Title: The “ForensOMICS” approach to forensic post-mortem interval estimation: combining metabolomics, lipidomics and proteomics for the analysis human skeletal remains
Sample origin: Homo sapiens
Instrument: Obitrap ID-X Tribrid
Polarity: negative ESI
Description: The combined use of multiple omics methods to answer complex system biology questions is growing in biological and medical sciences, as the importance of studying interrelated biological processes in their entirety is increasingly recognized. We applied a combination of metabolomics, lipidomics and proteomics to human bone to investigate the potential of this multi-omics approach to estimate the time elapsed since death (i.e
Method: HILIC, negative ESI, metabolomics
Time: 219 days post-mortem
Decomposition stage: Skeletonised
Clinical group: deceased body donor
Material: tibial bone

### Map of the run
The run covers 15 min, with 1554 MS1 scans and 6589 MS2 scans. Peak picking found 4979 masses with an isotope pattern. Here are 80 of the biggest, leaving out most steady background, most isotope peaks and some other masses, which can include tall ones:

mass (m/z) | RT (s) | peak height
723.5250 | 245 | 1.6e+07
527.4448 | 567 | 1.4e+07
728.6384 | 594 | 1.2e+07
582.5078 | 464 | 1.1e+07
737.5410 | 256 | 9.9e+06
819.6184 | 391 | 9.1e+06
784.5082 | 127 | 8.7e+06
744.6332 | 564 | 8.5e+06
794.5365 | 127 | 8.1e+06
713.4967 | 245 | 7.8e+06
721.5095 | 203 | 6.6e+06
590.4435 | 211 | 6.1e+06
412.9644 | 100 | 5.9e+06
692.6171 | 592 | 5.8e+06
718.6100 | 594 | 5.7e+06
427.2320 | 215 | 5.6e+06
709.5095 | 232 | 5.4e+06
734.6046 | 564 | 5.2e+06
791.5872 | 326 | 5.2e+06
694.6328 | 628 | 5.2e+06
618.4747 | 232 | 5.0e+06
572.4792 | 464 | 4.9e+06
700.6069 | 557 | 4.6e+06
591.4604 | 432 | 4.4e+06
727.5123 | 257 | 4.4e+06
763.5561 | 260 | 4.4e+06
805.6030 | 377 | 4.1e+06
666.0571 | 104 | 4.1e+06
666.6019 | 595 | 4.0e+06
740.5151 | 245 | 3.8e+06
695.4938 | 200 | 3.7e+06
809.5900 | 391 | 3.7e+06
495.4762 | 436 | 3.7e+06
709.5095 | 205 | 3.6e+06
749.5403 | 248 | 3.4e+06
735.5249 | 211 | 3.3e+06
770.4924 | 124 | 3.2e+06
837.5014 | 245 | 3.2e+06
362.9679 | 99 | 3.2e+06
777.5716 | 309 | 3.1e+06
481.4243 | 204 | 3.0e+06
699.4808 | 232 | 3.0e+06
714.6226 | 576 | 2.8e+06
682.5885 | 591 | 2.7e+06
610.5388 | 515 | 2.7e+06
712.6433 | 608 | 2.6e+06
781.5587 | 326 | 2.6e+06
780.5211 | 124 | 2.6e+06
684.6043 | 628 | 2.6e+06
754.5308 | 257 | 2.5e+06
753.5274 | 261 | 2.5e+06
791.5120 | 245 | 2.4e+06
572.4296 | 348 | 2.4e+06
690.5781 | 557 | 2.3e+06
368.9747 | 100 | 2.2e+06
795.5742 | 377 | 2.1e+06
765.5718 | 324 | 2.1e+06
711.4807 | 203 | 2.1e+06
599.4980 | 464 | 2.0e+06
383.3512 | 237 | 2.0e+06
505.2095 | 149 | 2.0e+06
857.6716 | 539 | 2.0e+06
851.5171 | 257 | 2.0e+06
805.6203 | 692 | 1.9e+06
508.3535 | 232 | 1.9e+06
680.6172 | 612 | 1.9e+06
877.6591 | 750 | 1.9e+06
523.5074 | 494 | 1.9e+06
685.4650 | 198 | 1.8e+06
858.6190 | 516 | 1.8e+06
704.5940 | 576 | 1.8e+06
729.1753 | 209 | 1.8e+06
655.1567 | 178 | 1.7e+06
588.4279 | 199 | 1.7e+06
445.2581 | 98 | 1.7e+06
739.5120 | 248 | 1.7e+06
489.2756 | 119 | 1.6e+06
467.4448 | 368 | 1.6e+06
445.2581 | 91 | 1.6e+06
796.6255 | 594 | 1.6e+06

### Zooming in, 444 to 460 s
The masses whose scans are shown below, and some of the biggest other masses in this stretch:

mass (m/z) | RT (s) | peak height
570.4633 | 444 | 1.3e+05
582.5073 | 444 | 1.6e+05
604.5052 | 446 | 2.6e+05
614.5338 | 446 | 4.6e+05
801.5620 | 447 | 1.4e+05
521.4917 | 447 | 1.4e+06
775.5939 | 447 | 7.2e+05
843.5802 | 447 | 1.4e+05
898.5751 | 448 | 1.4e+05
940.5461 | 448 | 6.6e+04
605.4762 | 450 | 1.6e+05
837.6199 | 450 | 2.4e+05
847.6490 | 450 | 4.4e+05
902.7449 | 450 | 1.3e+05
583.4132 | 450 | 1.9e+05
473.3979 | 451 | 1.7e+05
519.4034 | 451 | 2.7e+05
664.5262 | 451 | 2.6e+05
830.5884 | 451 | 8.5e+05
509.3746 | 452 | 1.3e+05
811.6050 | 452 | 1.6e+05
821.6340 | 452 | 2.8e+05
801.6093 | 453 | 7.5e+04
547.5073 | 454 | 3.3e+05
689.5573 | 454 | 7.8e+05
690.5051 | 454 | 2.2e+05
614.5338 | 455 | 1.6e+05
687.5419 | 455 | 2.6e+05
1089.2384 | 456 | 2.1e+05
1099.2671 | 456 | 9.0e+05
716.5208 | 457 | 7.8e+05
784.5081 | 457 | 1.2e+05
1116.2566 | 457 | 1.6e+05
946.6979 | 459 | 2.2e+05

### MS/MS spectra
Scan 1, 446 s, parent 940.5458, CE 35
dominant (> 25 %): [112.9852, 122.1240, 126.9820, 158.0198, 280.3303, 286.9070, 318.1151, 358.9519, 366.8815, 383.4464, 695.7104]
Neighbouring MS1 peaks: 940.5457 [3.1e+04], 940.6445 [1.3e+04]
Ion formula probably C52H78NO14-. This scan alone may not settle the call. Some main peaks are unassigned, so the spectrum may be mixed.

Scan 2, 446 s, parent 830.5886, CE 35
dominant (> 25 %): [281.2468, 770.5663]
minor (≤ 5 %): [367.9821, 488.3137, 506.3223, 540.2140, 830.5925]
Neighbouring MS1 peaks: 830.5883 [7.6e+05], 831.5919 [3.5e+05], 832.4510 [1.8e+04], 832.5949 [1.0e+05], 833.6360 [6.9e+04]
PC 18:1_18:1, C44H84NO8P, [M+HCOO]-; phosphatidylcholine by its class-specific fragments.
Annotated peaks:
830.5925 = precursor
770.5663 = C43H81NO8P- loss of C2H4O2
281.2468 = C18H33O2-

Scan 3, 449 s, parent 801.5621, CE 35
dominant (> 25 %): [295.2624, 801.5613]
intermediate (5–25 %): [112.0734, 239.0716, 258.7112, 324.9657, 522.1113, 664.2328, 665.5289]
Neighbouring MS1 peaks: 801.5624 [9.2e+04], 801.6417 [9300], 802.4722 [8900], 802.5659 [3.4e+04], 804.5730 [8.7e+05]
Ion formula probably C44H82O10P-.
Annotated peaks:
801.5613 = precursor
295.2624 = C19H35O2-
239.0716 = C15H11O3-

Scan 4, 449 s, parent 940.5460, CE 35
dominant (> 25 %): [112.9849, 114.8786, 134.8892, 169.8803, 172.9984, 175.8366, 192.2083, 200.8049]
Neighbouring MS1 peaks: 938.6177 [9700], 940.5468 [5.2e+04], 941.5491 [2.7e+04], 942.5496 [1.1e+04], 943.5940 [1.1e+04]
Ion formula probably C52H78NO14-. This scan alone may not settle the call. Some main peaks are unassigned, so the spectrum may be mixed.

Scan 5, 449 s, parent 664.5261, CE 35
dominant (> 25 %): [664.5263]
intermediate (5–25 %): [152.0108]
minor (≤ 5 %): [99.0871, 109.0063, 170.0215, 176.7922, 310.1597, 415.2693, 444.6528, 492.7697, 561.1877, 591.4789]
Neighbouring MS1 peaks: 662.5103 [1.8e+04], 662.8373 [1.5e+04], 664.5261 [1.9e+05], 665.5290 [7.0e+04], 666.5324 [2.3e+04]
Ranked ion formulas (unconfirmed): C36H75NO7P-, score 0.58. Under C36H75NO7P-: fragments: 591.4789 C33H68O6P-, 170.0215 C3H9NO5P-, 152.0108 C3H7NO4P-, 109.0063 C2H6O3P-. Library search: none.

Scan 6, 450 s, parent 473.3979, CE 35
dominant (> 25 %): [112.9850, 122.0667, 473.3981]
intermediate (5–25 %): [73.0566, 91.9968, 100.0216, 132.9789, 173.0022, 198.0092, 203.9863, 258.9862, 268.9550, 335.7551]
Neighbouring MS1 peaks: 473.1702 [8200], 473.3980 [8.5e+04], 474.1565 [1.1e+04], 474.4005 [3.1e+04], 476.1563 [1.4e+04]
Ion formula probably C31H53O3-. Another ion of the same compound would help confirm this. Some main peaks are unassigned, so the spectrum may be mixed.

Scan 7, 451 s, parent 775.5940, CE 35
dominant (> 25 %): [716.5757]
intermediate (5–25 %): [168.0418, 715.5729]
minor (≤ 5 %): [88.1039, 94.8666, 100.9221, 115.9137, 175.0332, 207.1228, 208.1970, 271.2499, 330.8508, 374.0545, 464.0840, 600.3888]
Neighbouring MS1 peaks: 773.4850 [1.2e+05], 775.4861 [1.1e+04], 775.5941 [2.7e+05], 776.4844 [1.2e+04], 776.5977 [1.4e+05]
Ion formula probably C42H84N2O8P-. Confidence 0.63.
Annotated peaks:
715.5729 = C40H80N2O6P- loss of C2H4O2
168.0418 = C4H11NO4P-

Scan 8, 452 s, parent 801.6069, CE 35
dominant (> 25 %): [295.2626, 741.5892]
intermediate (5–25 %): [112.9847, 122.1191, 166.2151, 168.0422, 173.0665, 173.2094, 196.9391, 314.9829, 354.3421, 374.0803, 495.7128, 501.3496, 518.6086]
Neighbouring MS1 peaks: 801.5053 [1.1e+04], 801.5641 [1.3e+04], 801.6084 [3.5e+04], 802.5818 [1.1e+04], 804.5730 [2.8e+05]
SM 38:2;O2, C43H85N2O6P, [M+HCOO]-; sphingomyelin by its class-specific fragments.
Annotated peaks:
741.5892 = C42H82N2O6P- loss of C2H4O2
295.2626 = C19H35O2-
168.0422 = C4H11NO4P-

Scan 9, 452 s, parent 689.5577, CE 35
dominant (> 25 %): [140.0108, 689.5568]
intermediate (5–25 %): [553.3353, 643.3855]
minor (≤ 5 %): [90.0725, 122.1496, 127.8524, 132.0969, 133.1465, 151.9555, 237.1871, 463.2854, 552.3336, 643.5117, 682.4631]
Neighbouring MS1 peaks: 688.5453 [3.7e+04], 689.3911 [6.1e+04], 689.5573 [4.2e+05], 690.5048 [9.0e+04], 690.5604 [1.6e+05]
Likely the lipid PE-Cer 36:0;O2 (C38H79N2O6P, [M-H]-). Confidence 0.81.
Annotated peaks:
689.5568 = precursor
643.5117 = C36H72N2O5P- loss of C2H6O
140.0108 = C2H7NO4P-

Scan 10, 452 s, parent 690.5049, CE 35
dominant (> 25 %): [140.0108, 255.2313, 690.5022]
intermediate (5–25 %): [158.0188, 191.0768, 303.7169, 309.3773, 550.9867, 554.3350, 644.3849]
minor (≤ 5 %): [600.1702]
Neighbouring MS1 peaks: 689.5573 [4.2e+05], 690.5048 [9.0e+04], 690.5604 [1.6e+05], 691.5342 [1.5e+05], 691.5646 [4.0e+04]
Likely formula C37H74NO8P ([M-H]-, ion C37H73NO8P-). Confidence 0.93. Class: Glycerophospholipids. This scan alone may not settle the call. The spectrum may be mixed.
Annotated peaks:
690.5022 = precursor
255.2313 = C16H31O2-
140.0108 = C2H7NO4P-

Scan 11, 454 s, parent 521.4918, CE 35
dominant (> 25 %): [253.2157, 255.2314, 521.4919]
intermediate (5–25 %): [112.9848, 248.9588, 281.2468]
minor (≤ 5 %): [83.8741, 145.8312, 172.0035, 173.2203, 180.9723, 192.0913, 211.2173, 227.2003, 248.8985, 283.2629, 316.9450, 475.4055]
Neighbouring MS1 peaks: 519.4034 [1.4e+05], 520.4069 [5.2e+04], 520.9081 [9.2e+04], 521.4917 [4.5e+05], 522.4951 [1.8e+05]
Ranked ion formulas (unconfirmed): C34H65O3-, score 0.69. The first would be C34H66O3 as [M-H]-. Under C34H65O3-: fragments: 283.2629 C18H35O2-, 281.2468 C18H33O2-, 255.2314 C16H31O2-, 253.2157 C16H29O2-, 227.2003 C14H27O2-. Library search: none.

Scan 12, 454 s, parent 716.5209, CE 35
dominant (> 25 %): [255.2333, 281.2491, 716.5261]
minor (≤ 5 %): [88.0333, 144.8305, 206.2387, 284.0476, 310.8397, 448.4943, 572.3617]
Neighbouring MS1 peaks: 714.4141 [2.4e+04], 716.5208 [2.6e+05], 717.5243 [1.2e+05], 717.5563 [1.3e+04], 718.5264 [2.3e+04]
Likely the lipid PE 34:1 (C39H76NO8P, [M-H]-). Confidence 0.75.
Annotated peaks:
716.5261 = precursor
281.2491 = C18H33O2-
255.2333 = C16H31O2-

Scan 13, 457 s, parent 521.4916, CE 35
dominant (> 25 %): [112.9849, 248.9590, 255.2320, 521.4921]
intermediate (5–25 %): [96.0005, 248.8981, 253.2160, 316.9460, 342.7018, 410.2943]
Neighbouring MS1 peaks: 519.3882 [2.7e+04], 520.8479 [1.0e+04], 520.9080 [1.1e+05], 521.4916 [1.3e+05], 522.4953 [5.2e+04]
The ion is C34H65O3-. This scan alone may not settle the call.

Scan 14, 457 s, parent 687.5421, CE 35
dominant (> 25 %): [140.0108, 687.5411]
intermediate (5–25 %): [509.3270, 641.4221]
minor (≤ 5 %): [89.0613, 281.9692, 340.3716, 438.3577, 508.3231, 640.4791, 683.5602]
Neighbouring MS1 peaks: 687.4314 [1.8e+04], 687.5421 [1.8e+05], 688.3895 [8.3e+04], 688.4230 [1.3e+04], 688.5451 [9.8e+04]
Likely formula C38H77N2O6P ([M-H]-, ion C38H76N2O6P-). Confidence 0.89. Class: Organic phosphoric acids and derivatives.
Annotated peaks:
687.5411 = precursor
140.0108 = C2H7NO4P-

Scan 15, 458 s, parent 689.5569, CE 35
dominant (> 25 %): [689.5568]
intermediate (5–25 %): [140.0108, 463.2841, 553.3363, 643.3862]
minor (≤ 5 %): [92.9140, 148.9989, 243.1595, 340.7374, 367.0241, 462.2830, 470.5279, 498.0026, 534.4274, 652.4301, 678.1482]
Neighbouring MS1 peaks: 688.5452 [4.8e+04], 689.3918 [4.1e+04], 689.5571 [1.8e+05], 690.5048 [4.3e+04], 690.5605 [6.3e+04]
Likely the lipid PE-Cer 36:0;O2 (C38H79N2O6P, [M-H]-).

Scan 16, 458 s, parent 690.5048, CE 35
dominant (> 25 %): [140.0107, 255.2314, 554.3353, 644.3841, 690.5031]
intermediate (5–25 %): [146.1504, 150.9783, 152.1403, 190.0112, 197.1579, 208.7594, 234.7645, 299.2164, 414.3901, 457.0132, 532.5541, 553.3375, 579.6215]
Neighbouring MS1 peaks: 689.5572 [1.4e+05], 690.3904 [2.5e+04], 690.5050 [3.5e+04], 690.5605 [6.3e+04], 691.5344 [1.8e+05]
Tentatively the lipid PE 32:0 (C37H74NO8P, [M-H]-). The spectrum may be mixed.

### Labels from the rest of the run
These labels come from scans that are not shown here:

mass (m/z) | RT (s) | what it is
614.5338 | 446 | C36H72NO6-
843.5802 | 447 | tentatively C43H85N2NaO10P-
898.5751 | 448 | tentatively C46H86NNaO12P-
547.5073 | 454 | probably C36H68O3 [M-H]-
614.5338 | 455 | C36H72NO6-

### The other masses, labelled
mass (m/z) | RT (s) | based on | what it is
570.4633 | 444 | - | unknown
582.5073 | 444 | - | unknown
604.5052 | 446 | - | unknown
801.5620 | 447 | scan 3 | tentatively C44H82O10P-
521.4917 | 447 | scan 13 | probably C34H65O3-
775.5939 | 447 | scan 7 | tentatively C42H84N2O8P-
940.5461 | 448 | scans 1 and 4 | tentatively C52H78NO14- (the spectrum may be mixed)
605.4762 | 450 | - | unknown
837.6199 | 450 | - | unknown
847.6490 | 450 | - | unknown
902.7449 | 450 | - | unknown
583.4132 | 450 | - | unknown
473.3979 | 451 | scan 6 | tentatively C31H53O3- (the spectrum may be mixed), which with 519.4034 and 509.3746 fits [M-H]- of C31H54O3
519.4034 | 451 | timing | probably [M+HCOO]- of the molecule that gives 473.3979 (tentatively C31H54O3)
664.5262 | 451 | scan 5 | unknown
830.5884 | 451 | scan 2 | PC 18:1_18:1, C44H84NO8P [M+HCOO]-
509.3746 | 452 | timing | probably [M+Cl]- of the molecule that gives 473.3979 (tentatively C31H54O3)
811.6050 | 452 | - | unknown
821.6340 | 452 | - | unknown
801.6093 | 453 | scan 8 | SM 38:2;O2, C43H85N2O6P [M+HCOO]-
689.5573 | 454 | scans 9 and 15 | likely PE-Cer 36:0;O2, C38H79N2O6P [M-H]-
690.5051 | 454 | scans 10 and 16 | tentatively PE 32:0, C37H74NO8P [M-H]- (the spectrum may be mixed)
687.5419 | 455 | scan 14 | probably C38H77N2O6P [M-H]-
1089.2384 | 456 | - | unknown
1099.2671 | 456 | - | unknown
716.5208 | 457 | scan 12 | likely PE 34:1, C39H76NO8P [M-H]-
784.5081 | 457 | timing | probably [M-H+HCOONa]- of the molecule that gives 716.5208 (likely PE 34:1)
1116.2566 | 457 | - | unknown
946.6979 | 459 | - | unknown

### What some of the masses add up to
- At 451 s, 3 masses probably come from one molecule, C31H54O3: 473.3979 [M-H]-, 519.4034 [M+HCOO]- and 509.3746 [M+Cl]-.
- At 457 s, 2 masses probably come from one molecule, likely PE 34:1 (C39H76NO8P): 716.5208 [M-H]- and 784.5081 [M-H+HCOONa]-.